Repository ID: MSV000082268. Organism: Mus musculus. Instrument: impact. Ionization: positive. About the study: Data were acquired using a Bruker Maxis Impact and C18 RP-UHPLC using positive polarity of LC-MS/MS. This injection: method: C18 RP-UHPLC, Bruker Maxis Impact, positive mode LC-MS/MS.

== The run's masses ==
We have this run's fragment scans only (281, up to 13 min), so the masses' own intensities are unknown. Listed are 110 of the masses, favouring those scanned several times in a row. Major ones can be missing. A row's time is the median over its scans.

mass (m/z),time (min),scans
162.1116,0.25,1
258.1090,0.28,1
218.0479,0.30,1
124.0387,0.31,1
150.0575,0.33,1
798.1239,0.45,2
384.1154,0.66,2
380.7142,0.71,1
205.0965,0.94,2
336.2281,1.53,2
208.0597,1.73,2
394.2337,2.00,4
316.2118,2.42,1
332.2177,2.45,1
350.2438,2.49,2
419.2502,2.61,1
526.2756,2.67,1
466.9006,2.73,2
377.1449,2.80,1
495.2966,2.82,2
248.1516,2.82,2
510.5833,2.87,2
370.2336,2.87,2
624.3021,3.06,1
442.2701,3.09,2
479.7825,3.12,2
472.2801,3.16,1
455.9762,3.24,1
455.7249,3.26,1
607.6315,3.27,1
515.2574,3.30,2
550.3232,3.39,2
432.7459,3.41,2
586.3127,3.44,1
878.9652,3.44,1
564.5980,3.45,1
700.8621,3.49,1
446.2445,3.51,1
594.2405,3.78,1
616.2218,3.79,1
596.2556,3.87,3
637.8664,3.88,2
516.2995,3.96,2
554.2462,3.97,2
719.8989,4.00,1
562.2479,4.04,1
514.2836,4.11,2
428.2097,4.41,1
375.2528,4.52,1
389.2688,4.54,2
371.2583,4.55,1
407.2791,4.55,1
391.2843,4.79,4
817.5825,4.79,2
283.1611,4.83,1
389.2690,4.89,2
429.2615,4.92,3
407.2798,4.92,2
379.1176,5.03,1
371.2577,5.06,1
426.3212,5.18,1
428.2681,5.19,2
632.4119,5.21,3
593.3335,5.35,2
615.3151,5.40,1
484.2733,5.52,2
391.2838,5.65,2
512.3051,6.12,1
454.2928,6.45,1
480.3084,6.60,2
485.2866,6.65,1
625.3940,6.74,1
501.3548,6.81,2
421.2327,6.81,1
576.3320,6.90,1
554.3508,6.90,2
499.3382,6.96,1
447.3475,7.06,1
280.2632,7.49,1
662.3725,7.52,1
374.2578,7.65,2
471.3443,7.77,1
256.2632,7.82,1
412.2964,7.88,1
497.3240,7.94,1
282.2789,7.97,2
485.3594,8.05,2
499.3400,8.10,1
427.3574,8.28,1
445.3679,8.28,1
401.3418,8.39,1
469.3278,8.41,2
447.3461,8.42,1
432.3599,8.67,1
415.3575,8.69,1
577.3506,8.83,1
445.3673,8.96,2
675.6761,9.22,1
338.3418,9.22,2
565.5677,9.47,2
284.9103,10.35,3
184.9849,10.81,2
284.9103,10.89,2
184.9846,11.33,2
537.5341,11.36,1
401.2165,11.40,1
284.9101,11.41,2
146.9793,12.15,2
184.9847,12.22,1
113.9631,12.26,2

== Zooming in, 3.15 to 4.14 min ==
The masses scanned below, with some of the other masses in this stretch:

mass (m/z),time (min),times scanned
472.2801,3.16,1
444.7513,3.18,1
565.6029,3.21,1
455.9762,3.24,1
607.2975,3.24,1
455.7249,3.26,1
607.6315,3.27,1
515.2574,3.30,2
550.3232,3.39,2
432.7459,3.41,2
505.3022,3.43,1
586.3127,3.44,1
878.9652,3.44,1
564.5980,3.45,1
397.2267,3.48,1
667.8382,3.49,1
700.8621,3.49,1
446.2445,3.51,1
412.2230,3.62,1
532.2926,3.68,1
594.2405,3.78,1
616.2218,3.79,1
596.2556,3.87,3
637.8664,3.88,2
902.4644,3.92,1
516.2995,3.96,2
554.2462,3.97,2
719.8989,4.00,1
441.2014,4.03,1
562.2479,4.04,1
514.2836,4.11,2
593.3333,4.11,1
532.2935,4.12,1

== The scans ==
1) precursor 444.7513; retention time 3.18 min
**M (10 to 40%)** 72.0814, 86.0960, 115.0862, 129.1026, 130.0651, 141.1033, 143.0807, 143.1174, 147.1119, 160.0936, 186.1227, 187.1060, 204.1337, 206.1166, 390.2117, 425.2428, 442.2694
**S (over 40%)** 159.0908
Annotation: By mass alone: 159.0908 C10H11N2+, 147.1119 C6H15N2O2+, 143.1174 C7H15N2O+, 143.0807 C6H11N2O2+, 130.0651 C9H8N+, 115.0862 C5H11N2O+, 86.0960 C5H12N+. Possible markers: 159.0908 (tryptophan immonium), 130.0651 (indole methylene).

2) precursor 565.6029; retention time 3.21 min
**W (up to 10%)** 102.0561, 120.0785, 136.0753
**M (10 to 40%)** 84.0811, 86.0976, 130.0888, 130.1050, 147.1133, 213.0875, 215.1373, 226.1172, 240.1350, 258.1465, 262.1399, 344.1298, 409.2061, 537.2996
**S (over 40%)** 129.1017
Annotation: By mass alone: 136.0753 C8H10NO+, 129.1017 C6H13N2O+, 84.0811 C5H10N+. Possible markers: 84.0811 (lysine or pipecolate immonium).

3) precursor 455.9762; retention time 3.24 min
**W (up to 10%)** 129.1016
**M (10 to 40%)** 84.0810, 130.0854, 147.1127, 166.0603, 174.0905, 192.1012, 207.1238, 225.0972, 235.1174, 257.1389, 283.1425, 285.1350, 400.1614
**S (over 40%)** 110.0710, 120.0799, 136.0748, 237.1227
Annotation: By mass alone: 120.0799 C8H10N+, 84.0810 C5H10N+. Possible markers: 120.0799 (phenylalanine immonium).

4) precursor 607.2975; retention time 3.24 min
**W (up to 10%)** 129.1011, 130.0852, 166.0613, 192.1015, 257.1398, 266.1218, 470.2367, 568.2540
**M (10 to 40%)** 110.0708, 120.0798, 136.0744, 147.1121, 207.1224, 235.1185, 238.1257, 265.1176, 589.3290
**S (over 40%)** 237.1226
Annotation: By mass alone: 147.1121 C6H15N2O2+, 120.0798 C8H10N+, 110.0708 C5H8N3+. Possible markers: 120.0798 (phenylalanine immonium), 110.0708 (histidine immonium).

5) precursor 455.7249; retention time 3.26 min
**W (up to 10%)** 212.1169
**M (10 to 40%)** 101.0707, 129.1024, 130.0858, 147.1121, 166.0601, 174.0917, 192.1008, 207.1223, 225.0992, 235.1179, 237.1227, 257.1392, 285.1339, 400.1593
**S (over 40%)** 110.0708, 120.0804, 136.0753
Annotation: By mass alone: 147.1121 C6H15N2O2+, 136.0753 C8H10NO+, 130.0858 C6H12NO2+, 129.1024 C6H13N2O+, 120.0804 C8H10N+, 110.0708 C5H8N3+, 101.0707 C4H9N2O+. Possible markers: 136.0753 (tyrosine immonium), 120.0804 (phenylalanine immonium), 110.0708 (histidine immonium).

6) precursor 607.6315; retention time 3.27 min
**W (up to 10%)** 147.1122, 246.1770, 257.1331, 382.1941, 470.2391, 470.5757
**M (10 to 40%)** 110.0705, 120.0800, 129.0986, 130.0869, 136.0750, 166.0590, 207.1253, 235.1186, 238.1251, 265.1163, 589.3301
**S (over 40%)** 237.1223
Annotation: By mass alone: 147.1122 C6H15N2O2+, 120.0800 C8H10N+, 110.0705 C5H8N3+. Possible markers: 120.0800 (phenylalanine immonium), 110.0705 (histidine immonium).

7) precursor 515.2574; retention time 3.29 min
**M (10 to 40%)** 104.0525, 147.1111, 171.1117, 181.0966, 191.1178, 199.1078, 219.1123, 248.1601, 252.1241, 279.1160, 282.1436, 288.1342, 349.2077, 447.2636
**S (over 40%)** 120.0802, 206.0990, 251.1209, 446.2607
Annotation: By mass alone: 120.0802 C8H10N+. Possible markers: 120.0802 (phenylalanine immonium).

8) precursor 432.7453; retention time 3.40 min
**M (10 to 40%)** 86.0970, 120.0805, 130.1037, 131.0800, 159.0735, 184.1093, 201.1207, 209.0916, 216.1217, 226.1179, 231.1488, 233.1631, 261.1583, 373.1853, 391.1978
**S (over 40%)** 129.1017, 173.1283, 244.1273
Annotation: By mass alone: 129.1017 C6H13N2O+, 120.0805 C8H10N+. Possible markers: 120.0805 (phenylalanine immonium).

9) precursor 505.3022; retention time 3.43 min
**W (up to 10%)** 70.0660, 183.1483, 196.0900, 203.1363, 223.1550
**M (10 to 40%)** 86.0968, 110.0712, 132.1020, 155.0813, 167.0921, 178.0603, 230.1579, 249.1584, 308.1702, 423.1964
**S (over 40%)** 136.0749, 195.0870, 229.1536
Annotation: C26H41N4O6+; most likely C26H40N4O6 as [M+H]+. No structure assigned.
Assigned peaks: 86.0968 C5H12N+; 110.0712 C5H8N3+; 132.1020 C6H14NO2+; 136.0749 C8H10NO+; 155.0813 C7H11N2O2+; 167.0921 C7H11N4O+; 178.0603 C8H8N3O2+; 183.1483 C10H19N2O+; 195.0870 C8H11N4O2+; 223.1550 C11H19N4O+; 229.1536 C11H21N2O3+; 249.1584 C14H21N2O2+

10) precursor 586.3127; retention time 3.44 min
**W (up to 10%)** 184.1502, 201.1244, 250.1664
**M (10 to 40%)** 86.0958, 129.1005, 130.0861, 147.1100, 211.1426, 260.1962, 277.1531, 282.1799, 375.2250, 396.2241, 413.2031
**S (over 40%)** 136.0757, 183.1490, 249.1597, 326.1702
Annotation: Candidate ion formulas, none certain: C31H44N3O8+, score 0.11. By mass alone: 136.0757 C8H10NO+, 130.0861 C6H12NO2+, 86.0958 C5H12N+. Possible markers: 136.0757 (tyrosine immonium), 86.0958 (leucine or isoleucine immonium).

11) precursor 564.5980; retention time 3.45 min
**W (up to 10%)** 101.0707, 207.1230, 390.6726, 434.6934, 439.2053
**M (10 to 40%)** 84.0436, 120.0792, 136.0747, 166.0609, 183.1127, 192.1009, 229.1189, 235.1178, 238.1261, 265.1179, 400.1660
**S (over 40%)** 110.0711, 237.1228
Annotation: By mass alone: 101.0707 C4H9N2O+, 84.0436 C4H6NO+.

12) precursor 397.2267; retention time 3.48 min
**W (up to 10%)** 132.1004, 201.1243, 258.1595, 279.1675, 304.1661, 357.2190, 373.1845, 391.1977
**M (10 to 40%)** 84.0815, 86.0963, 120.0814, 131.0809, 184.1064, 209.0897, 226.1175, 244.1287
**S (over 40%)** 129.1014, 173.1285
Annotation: By mass alone: 131.0809 C5H11N2O2+, 86.0963 C5H12N+.

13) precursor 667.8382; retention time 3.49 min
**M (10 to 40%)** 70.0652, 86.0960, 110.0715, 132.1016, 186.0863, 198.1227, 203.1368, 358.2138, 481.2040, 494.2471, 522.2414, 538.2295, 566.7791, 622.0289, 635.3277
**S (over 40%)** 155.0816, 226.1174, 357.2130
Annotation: By mass alone: 132.1016 C6H14NO2+, 86.0960 C5H12N+, 70.0652 C4H8N+. Possible markers: 86.0960 (leucine or isoleucine immonium).

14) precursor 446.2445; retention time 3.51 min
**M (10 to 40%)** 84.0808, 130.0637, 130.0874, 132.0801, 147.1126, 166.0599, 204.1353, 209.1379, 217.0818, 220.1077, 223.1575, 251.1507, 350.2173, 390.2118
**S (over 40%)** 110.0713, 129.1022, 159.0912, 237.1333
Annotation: By mass alone: 159.0912 C10H11N2+, 132.0801 C9H10N+, 129.1022 C6H13N2O+, 84.0808 C5H10N+. Possible markers: 159.0912 (tryptophan immonium), 84.0808 (lysine or pipecolate immonium).

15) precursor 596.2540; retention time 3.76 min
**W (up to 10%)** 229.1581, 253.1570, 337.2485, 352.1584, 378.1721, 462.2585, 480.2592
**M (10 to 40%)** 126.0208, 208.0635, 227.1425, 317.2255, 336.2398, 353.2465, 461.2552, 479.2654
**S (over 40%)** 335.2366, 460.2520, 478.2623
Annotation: [M+H]+ of C26H45NO10S2; a weak lead is 3-Sulfocholyltaurine, CC(CCC(=O)NCCS(=O)(=O)O)C1CCC2C3C(O)CC4CC(OS(=O)(=O)O)CCC4(C)C3CC(O)C12C or something close to it. Likely class: Steroids and steroid derivatives.
Assigned peaks: 126.0208 C2H8NO3S+; 208.0635 C7H14NO4S+; 227.1425 C16H19O+; 229.1581 C16H21O+; 253.1570 C18H21O+; 317.2255 C24H29+; 335.2366 C24H31O+; 353.2465 C24H33O2+

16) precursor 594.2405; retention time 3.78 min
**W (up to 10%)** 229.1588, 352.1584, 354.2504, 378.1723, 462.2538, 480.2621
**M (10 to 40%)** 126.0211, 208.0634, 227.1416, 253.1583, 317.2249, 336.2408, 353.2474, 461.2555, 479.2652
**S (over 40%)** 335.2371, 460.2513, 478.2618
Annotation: C26H44NO10S2+; most likely C26H43NO10S2 as [M+H]+. No structure assigned. Likely class: Steroids and steroid derivatives.
Structure candidates for C26H43NO10S2 [M+H]+, most likely first: CC(CCC(=O)NCCS(=O)(=O)O)C1CCC2C3C(=O)CC4CC(OS(=O)(=O)O)CCC4(C)C3CC(O)C12C (in silico): 4%; CC(CCC(=O)NCCS(=O)(=O)O)C1CCC2C3C(OS(=O)(=O)O)CC4CC(=O)CCC4(C)C3CC(O)C12C (in silico): 3%; CC(CCC(=O)NCCS(=O)(=O)O)C1CCC2C3C(O)CC4CC(=O)CCC4(C)C3CC(OS(=O)(=O)O)C12C (in silico): 3%; not listed: 90%
Assigned peaks: 126.0211 C2H8NO3S+; 208.0634 C7H14NO4S+; 227.1416 C16H19O+; 229.1588 C16H21O+; 253.1583 C18H21O+; 317.2249 C24H29+; 335.2371 C24H31O+; 353.2474 C24H33O2+; 378.1723 C20H28NO4S+; 480.2621 C22H42NO8S+ (C4H2O2S lost)

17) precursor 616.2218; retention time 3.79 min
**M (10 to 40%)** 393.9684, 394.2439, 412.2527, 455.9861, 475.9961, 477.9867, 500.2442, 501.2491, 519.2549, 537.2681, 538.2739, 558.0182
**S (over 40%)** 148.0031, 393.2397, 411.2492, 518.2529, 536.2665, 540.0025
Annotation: Comes out with scan 16, and the two masses fit one molecule, C26H43NO10S2, as [M+H]+ there and [M+Na]+ here. The ion is then C26H43NNaO10S2+.

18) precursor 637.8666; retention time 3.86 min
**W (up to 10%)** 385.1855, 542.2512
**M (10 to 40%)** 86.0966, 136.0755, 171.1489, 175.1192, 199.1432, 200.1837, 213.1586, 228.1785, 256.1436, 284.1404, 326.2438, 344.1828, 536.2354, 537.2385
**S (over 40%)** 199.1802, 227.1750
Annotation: By mass alone: 171.1489 C9H19N2O+, 136.0755 C8H10NO+, 86.0966 C5H12N+. Possible markers: 136.0755 (tyrosine immonium), 86.0966 (leucine or isoleucine immonium).

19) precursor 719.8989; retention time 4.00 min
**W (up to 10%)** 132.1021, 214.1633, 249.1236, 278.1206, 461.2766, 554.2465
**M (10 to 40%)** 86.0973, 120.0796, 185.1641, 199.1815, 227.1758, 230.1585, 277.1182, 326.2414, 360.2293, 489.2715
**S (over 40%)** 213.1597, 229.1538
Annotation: By mass alone: 132.1021 C6H14NO2+, 120.0796 C8H10N+. Possible markers: 120.0796 (phenylalanine immonium).

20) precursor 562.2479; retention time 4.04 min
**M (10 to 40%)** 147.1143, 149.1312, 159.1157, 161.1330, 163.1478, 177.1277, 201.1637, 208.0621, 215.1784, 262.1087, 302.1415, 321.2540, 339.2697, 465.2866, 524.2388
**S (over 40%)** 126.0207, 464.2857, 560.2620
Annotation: Best ion formula, uncertain: C26H44NO8S2+.

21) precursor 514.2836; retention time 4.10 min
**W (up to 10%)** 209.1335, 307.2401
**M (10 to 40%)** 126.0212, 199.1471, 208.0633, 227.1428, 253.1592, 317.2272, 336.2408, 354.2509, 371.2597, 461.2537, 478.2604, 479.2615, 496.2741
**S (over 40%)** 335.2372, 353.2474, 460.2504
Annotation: Likely 7-oxo-taurodeoxycholate, CC(CCC(=O)NCCS(=O)(=O)O)C1CCC2C3C(=O)CC4CC(O)CCC4(C)C3CC(O)C12C (C26H43NO7S, [M+H]+). Likely class: Steroids and steroid derivatives.
Structure candidates for C26H43NO7S [M+H]+, most likely first: 7-oxo-taurodeoxycholate, CC(CCC(=O)NCCS(=O)(=O)O)C1CCC2C3C(=O)CC4CC(O)CCC4(C)C3CC(O)C12C: 70%; not listed: 30%
Assigned peaks: 126.0212 C2H8NO3S+; 199.1471 C15H19+; 208.0633 C7H14NO4S+ from *C(C)CCC(=O)NCCS(=O)(=O)O; 227.1428 C16H19O+; 307.2401 C23H31+; 317.2272 C21H33S+ (C5H11NO7 lost); 353.2474 C24H33O2+; 371.2597 C21H39O3S+ (C5H5NO4 lost); 460.2504 C26H38NO4S+ (3 H2O lost); 478.2604 C26H40NO5S+ (2 H2O lost)

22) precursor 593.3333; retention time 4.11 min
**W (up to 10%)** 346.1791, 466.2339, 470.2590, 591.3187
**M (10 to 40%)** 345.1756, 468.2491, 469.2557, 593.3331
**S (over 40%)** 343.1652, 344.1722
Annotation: C33H45N4O6+; most likely C33H44N4O6 as [M+H]+. No structure assigned. Likely class: Tetrapyrroles and derivatives.
Structure candidates for C33H44N4O6 [M+H]+, most likely first: CCC1=C(C)C(=O)NC1CC1=NC(=Cc2[nH]c(CC3NC(=O)C(CC)C3C)c(C)c2CCC(=O)O)C(CCC(=O)O)=C1C (in silico): 12%; CCC=C(C)C(Cc1[nH]c(C=C2N=C(CC3NC(=O)C(C)=C3CC)C(C)=C2CCC(=O)O)c(CCC(=O)O)c1C)NC=O: 4%; not listed: 84%
Assigned peaks: 343.1652 C19H23N2O4+; 344.1722 C19H24N2O4+•; 469.2557 C28H37O6+ (C5H8N4 lost); 593.3331 precursor

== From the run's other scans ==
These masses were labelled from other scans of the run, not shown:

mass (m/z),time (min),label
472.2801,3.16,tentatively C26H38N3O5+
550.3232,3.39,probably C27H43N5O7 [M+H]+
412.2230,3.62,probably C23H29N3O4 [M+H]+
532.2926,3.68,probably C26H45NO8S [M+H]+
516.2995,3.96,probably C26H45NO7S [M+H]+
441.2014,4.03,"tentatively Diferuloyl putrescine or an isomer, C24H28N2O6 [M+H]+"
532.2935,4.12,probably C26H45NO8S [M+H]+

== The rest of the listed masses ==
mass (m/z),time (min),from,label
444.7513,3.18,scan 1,unknown
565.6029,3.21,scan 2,unknown
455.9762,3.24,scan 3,unknown
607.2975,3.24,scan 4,unknown
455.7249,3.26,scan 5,unknown
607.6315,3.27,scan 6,unknown
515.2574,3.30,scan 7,unknown
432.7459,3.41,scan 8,unknown
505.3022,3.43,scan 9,probably C26H40N4O6 [M+H]+
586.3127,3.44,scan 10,unknown
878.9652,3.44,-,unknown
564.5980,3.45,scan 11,unknown
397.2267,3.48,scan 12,unknown
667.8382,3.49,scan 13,unknown
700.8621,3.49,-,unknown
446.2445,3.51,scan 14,unknown
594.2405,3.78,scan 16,probably C26H43NO10S2 [M+H]+
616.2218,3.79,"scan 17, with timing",probably [M+Na]+ of the molecule that gives 594.2405 (C26H43NO10S2)
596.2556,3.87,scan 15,"tentatively 3-Sulfocholyltaurine or an isomer, C26H45NO10S2 [M+H]+"
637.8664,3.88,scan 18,unknown
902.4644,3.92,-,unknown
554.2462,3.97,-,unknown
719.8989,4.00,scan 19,unknown
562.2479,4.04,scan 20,tentatively C26H44NO8S2+
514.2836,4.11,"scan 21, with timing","likely 7-oxo-taurodeoxycholate, C26H43NO7S [M+H]+, though it may just be [M+H-H2O]+ of the molecule that gives 532.2935 (C26H45NO8S)"
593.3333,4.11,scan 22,probably C33H44N4O6 [M+H]+

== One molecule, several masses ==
- At 3.78 min, 2 masses probably come from one molecule, C26H43NO10S2: 594.2405 [M+H]+ and 616.2218 [M+Na]+.